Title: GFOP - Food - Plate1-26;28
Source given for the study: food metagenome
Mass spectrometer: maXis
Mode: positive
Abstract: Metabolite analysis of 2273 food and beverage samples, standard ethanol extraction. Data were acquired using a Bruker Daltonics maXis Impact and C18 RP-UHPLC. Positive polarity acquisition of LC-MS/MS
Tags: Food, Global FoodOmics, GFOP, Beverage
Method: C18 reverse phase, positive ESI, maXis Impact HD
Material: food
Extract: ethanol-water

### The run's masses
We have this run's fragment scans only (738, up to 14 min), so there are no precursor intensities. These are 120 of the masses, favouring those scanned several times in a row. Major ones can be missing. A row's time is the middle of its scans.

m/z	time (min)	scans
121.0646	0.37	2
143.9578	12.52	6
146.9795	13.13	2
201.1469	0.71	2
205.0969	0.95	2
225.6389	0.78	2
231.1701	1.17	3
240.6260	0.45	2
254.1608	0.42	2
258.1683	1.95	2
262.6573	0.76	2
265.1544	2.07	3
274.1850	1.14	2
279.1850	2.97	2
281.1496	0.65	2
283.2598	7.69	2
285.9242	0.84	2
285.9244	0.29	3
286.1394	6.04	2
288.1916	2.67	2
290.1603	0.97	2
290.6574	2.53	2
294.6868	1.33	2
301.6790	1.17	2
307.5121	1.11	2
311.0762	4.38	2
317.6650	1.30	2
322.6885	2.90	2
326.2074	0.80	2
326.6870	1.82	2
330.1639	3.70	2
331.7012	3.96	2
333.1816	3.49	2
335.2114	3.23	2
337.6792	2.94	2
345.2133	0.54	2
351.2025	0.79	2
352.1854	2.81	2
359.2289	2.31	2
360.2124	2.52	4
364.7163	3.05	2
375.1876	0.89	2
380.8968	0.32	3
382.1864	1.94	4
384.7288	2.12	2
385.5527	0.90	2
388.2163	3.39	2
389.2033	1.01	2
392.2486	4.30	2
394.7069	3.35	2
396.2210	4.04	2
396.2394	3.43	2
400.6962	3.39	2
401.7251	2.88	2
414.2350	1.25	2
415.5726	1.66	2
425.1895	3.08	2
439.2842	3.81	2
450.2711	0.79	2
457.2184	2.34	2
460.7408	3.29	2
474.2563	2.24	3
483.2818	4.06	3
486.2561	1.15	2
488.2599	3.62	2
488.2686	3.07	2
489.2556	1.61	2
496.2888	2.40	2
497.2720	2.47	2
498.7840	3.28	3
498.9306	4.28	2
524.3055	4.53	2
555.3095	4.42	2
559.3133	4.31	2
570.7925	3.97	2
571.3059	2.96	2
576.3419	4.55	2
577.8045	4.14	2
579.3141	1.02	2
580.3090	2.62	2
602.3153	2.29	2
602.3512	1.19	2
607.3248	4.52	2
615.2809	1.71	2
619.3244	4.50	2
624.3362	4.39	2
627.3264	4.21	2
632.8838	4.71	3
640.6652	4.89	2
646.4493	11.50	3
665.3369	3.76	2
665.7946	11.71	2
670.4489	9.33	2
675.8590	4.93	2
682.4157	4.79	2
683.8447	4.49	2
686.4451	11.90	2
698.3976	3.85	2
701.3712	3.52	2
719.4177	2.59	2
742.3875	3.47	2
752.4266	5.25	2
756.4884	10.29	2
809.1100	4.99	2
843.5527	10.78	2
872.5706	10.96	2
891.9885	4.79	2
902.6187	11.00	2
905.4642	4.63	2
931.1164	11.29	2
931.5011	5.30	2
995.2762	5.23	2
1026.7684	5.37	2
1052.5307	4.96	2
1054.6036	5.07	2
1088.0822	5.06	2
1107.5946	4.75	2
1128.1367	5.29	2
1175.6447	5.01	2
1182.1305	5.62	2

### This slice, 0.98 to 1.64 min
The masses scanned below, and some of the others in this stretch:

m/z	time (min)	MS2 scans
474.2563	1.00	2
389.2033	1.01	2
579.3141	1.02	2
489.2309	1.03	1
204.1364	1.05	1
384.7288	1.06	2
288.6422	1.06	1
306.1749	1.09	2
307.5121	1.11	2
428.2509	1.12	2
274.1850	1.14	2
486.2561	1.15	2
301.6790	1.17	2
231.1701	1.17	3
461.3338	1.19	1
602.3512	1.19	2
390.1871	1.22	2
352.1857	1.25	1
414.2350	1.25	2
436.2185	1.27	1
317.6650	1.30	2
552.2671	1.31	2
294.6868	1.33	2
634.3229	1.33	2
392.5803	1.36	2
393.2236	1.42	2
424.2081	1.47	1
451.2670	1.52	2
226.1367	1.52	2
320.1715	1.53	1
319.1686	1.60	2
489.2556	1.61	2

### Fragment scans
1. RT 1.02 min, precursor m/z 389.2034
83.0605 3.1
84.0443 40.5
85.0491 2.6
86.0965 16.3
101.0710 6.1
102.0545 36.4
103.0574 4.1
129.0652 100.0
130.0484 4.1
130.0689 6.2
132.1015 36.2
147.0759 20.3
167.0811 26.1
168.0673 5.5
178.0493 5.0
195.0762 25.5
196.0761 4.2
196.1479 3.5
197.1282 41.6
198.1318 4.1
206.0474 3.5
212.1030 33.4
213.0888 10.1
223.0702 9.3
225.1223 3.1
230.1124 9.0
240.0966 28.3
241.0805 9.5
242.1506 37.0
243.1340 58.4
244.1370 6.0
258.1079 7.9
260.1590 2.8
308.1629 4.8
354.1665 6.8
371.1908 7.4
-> Tentatively Glu-Gln-Leu, CC(C)CC(NC(=O)C(CCC(N)=O)NC(=O)C(N)CCC(=O)O)C(=O)O or a related isomer (C16H28N4O7, [M+H]+). Class: Carboxylic acids and derivatives.
Assigned peaks:
84.0443 C4H6NO+
86.0965 C5H12N+
101.0710 C4H9N2O+
102.0545 C4H8NO2+
129.0652 C5H9N2O2+
132.1015 C6H14NO2+
147.0759 C5H11N2O3+
167.0811 C8H11N2O2+
178.0493 C9H8NO3+
195.0762 C9H11N2O3+
196.0761 C13H10NO+
197.1282 C10H17N2O2+
212.1030 C9H14N3O3+
213.0888 C12H11N3O+•
230.1124 C9H16N3O4+
240.0966 C10H14N3O4+
241.0805 C10H13N2O5+
242.1506 C11H20N3O3+
243.1340 C11H19N2O4+
258.1079 C10H16N3O5+
354.1665 C16H24N3O6+ (H2O + NH3 lost)
371.1908 C16H27N4O6+ (H2O lost)
Structure candidates for C16H28N4O7 [M+H]+, most likely first:
Glu-Gln-Leu, CC(C)CC(NC(=O)C(CCC(N)=O)NC(=O)C(N)CCC(=O)O)C(=O)O: 0.24
Glu-Gln-Ile, CCC(C)C(NC(=O)C(CCC(N)=O)NC(=O)C(N)CCC(=O)O)C(=O)O: 0.06
Gln-Glu-Leu, CC(C)CC(NC(=O)C(CCC(=O)O)NC(=O)C(N)CCC(N)=O)C(=O)O: 0.03
other: 0.67

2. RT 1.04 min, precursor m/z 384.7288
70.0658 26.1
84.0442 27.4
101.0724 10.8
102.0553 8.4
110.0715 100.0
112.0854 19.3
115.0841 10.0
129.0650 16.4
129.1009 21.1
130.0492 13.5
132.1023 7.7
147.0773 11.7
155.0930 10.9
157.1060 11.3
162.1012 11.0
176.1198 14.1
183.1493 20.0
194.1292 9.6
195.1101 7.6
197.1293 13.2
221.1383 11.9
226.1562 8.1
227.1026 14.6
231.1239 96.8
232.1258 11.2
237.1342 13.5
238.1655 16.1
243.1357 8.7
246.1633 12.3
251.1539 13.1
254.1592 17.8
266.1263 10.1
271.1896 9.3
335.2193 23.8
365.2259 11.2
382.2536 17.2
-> By mass alone: 132.1023 C6H14NO2+, 130.0492 C5H8NO3+, 129.0650 C5H9N2O2+, 102.0553 C4H8NO2+, 84.0442 C4H6NO+, 70.0658 C4H8N+. No formula scored well. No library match.

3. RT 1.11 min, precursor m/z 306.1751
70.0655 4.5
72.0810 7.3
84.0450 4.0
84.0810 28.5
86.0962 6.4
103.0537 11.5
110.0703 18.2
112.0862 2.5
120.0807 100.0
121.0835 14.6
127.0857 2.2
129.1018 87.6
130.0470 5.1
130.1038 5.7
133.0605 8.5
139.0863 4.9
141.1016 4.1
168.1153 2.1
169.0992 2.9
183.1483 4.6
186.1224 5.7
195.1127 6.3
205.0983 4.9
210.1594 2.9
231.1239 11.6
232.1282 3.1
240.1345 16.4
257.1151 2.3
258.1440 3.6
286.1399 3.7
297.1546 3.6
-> By mass alone: 103.0537 C8H7+, 86.0962 C5H12N+, 84.0810 C5H10N+, 72.0810 C4H10N+. No formula scored well. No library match.

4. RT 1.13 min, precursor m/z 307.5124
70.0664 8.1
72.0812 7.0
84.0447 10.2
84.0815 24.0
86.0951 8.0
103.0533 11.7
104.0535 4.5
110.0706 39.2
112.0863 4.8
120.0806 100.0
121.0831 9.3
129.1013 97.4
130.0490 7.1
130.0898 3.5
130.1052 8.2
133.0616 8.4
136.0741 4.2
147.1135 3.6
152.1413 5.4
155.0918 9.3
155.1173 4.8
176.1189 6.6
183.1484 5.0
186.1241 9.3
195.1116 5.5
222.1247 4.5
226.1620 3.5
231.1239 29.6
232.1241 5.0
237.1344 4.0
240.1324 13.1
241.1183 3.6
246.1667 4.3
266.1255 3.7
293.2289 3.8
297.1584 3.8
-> By mass alone: 84.0815 C5H10N+, 84.0447 C4H6NO+, 72.0812 C4H10N+. No formula scored well. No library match.

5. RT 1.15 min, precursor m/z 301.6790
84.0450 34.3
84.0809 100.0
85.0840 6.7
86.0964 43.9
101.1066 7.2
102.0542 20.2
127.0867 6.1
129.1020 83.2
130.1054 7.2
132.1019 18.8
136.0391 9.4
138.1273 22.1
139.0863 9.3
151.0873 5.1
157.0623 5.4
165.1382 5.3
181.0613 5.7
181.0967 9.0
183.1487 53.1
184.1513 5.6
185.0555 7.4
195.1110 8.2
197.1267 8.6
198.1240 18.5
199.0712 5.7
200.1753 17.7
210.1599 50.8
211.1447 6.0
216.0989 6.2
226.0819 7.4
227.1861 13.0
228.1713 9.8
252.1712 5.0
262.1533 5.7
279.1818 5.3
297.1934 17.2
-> By mass alone: 101.1066 C5H13N2+, 86.0964 C5H12N+, 84.0809 C5H10N+, 84.0450 C4H6NO+. No formula scored well. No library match.

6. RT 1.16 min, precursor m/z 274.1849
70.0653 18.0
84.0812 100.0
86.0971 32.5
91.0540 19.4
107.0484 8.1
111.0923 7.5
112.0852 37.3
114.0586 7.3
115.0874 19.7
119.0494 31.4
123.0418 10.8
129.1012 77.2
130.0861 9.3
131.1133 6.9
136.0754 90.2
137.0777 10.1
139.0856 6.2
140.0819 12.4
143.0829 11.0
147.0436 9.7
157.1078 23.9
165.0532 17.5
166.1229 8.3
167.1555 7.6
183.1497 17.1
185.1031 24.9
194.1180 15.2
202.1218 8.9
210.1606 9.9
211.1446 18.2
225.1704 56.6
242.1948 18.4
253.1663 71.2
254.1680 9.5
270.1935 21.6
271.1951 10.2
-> By mass alone: 157.1078 C6H13N4O+, 86.0971 C5H12N+, 84.0812 C5H10N+, 70.0653 C4H8N+. No formula scored well. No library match.

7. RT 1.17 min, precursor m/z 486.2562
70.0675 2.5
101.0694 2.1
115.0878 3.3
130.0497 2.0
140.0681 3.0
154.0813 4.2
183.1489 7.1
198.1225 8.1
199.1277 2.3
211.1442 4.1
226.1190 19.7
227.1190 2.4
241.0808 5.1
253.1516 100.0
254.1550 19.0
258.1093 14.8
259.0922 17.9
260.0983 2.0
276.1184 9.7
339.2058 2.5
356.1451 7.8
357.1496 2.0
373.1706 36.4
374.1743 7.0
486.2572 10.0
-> Likely formula C21H35N5O8 ([M+H]+, ion C21H36N5O8+). Class: Polypeptides. This scan alone may not settle the call.
Assigned peaks:
154.0813 C3H12N3O4+
183.1489 C10H19N2O+
198.1225 C9H16N3O2+
211.1442 C11H19N2O2+
226.1190 C10H16N3O3+
241.0808 C10H13N2O5+
259.0922 C10H15N2O6+
276.1184 C10H18N3O6+
356.1451 C15H22N3O7+
373.1706 C15H25N4O7+
486.2572 C21H36N5O8+ (precursor)
Structure candidates for C21H35N5O8 [M+H]+, most likely first:
CCC(C)C(N)C(=O)N1CCCC1C(=O)NC(CCC(N)=O)C(=O)NC(CCC(=O)O)C(=O)O (in silico): 0.10
CC(C)CC(N)C(=O)N1CCCC1C(=O)NC(CCC(N)=O)C(=O)NC(CCC(=O)O)C(=O)O (in silico): 0.06
other: 0.84

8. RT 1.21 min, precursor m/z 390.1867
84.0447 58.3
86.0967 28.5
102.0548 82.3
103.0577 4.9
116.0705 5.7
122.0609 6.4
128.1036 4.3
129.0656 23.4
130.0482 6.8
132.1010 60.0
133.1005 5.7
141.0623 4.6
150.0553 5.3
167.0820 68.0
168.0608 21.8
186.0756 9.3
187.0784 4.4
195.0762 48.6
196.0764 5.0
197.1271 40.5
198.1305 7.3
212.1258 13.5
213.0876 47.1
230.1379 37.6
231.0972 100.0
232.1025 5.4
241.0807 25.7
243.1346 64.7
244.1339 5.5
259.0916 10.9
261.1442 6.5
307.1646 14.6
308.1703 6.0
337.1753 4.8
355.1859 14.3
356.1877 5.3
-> Tentatively Glu-Glu-Ile, CCC(C)C(NC(=O)C(CCC(=O)O)NC(=O)C(N)CCC(=O)O)C(=O)O or a related isomer (C16H27N3O8, [M+H]+).
Assigned peaks:
84.0447 C4H6NO+
86.0967 C5H12N+
102.0548 C4H8NO2+
116.0705 C5H10NO2+
122.0609 C7H8NO+
129.0656 C5H9N2O2+
132.1010 C6H14NO2+
133.1005 C10H13+
150.0553 C8H8NO2+
167.0820 C8H11N2O2+
168.0608 C3H10N3O5+
186.0756 C8H12NO4+
195.0762 C9H11N2O3+
196.0764 C13H10NO+
197.1271 C10H17N2O2+
213.0876 C9H13N2O4+
230.1379 C11H20NO4+
231.0972 C9H15N2O5+
241.0807 C10H13N2O5+
243.1346 C11H19N2O4+
244.1339 C15H18NO2+
259.0916 C10H15N2O6+
261.1442 C11H21N2O5+

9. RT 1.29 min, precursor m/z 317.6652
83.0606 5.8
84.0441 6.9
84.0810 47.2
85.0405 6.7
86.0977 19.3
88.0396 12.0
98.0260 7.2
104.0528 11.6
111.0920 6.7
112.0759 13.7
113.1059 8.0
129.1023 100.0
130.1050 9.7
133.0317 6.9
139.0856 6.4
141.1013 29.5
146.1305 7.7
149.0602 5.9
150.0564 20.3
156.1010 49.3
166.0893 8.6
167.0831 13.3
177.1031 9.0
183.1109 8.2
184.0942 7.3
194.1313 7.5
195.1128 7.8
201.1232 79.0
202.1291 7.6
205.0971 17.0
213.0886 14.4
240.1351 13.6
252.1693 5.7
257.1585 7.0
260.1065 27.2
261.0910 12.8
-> By mass alone: 112.0759 C6H10NO+, 111.0920 C6H11N2+, 88.0396 C3H6NO2+, 85.0405 C3H5N2O+, 84.0810 C5H10N+, 84.0441 C4H6NO+, 83.0606 C4H7N2+. No formula scored well. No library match.

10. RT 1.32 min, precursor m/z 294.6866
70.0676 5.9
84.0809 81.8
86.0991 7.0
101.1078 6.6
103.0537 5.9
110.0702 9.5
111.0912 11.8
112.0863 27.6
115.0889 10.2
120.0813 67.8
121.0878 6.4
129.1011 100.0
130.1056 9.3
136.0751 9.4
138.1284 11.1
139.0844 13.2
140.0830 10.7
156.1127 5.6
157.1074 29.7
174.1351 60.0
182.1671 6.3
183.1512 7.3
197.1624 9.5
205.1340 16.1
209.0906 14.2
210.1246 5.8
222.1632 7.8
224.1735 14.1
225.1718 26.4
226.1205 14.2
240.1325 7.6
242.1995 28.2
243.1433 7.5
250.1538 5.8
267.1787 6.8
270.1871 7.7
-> By mass alone: 84.0809 C5H10N+. No formula scored well. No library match.

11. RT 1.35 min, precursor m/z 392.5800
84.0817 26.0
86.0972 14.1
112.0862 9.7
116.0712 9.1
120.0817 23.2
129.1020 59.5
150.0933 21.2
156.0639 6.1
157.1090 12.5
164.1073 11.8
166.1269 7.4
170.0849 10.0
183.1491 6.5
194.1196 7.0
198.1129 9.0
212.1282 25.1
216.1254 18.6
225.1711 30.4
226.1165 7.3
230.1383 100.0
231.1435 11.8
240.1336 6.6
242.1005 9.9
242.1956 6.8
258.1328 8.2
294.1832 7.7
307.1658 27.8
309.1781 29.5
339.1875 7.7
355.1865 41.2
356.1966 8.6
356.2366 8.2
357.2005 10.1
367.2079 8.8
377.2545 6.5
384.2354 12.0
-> By mass alone: 164.1073 C10H14NO+, 116.0712 C5H10NO2+, 112.0862 C5H10N3+, 86.0972 C5H12N+, 84.0817 C5H10N+. No formula scored well. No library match.

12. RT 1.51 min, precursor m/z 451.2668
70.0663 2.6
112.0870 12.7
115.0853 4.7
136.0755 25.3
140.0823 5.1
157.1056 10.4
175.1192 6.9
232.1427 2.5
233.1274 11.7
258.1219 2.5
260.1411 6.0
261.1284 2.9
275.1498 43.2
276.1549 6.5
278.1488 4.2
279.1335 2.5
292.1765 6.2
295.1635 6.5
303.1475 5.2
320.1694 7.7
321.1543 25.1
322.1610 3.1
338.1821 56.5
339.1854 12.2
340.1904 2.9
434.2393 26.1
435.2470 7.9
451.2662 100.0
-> Tentatively Arg-Tyr-Ile, CCC(C)C(NC(=O)C(Cc1ccc(O)cc1)NC(=O)C(N)CCCN=C(N)N)C(=O)O or a related isomer (C21H34N6O5, [M+H]+). Class: Polypeptides.
Assigned peaks:
112.0870 C5H10N3+
136.0755 C8H10NO+
140.0823 C6H10N3O+
175.1192 C6H15N4O2+
233.1274 C13H17N2O2+
260.1411 C16H20O3+•
275.1498 C14H19N4O2+
278.1488 C14H20N3O3+
279.1335 C14H19N2O4+
292.1765 C14H22N5O2+
320.1694 C15H22N5O3+
321.1543 C15H21N4O4+
338.1821 C15H24N5O4+
434.2393 C21H32N5O5+ (NH3 lost)
435.2470 C21H33N5O5+•
451.2662 C21H35N6O5+ (precursor)
Structure candidates for C21H34N6O5 [M+H]+, most likely first:
Arg-Tyr-Ile, CCC(C)C(NC(=O)C(Cc1ccc(O)cc1)NC(=O)C(N)CCCN=C(N)N)C(=O)O: 0.05
Arg-Tyr-Leu, CC(C)CC(NC(=O)C(Cc1ccc(O)cc1)NC(=O)C(N)CCCN=C(N)N)C(=O)O: 0.05
other: 0.90

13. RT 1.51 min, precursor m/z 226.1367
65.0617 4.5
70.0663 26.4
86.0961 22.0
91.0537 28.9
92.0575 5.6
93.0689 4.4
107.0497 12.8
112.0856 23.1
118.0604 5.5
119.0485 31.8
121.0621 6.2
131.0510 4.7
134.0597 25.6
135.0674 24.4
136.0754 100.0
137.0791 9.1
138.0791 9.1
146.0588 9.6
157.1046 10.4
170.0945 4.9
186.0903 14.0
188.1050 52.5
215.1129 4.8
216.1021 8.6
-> By mass alone: 91.0537 C7H7+, 86.0961 C5H12N+. No formula scored well. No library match.

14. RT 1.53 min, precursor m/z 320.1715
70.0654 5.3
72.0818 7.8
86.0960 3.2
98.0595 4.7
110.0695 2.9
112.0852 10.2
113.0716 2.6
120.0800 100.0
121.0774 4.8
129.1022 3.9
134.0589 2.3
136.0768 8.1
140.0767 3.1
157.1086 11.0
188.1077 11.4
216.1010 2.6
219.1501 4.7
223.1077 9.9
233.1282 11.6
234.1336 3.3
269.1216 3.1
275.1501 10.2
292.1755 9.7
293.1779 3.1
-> Mass differences fit CH3NO to 275.1501. By mass alone: 70.0654 C4H8N+. No formula scored well. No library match.

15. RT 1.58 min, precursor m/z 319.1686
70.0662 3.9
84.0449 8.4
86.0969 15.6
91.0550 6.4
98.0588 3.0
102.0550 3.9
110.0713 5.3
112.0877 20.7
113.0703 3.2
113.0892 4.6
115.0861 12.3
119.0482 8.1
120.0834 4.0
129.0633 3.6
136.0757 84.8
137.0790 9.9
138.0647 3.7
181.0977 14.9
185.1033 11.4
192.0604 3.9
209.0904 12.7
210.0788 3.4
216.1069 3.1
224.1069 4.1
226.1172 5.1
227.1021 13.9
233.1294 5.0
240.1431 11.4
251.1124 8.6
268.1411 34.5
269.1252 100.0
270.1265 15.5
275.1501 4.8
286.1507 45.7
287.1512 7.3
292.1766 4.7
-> By mass alone: 115.0861 C5H11N2O+, 91.0550 C7H7+, 86.0969 C5H12N+, 84.0449 C4H6NO+. No formula scored well. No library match.

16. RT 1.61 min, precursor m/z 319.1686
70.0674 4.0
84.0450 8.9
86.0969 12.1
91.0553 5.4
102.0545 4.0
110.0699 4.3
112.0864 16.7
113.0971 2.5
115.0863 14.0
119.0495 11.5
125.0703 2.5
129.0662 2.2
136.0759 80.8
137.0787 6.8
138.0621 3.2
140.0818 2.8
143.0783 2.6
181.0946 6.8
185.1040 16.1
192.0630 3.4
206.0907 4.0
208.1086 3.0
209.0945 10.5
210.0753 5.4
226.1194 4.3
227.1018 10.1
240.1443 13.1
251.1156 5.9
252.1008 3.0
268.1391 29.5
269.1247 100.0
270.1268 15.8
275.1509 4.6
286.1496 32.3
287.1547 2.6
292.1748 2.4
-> By mass alone: 115.0863 C5H11N2O+, 112.0864 C5H10N3+, 86.0969 C5H12N+, 84.0450 C4H6NO+. No formula scored well. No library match.

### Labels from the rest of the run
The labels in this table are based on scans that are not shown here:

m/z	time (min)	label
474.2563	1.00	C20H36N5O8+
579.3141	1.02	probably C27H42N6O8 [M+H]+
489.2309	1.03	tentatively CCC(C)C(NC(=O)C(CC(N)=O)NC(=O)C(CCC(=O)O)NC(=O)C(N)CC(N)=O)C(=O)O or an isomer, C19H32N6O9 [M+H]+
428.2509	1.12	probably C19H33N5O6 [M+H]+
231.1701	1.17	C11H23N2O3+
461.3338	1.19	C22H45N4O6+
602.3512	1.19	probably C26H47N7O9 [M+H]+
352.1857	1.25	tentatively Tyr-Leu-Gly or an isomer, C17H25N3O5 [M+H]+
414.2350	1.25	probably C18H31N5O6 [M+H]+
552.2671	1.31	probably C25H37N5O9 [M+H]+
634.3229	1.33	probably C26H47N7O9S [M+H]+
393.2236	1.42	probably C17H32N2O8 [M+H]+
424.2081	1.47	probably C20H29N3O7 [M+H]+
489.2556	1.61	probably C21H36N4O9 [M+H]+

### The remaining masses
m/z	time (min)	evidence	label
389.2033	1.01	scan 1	tentatively Glu-Gln-Leu or an isomer, C16H28N4O7 [M+H]+
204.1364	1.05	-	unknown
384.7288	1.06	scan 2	unknown
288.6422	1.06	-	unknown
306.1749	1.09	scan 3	unknown
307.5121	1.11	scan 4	unknown
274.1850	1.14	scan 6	unknown
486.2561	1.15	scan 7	probably C21H35N5O8 [M+H]+
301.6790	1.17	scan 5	unknown
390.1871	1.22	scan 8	tentatively Glu-Glu-Ile or an isomer, C16H27N3O8 [M+H]+
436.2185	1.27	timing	probably [M+Na]+ of the molecule that gives 414.2350 (C18H31N5O6)
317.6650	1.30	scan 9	unknown
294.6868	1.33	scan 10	unknown
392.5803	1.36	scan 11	unknown
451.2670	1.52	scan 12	tentatively Arg-Tyr-Ile or an isomer, C21H34N6O5 [M+H]+
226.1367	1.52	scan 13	unknown
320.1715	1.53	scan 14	unknown
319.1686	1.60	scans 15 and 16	unknown

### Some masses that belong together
- At 1.25 min, 2 masses probably come from one molecule, C18H31N5O6: 414.2350 [M+H]+ and 436.2185 [M+Na]+.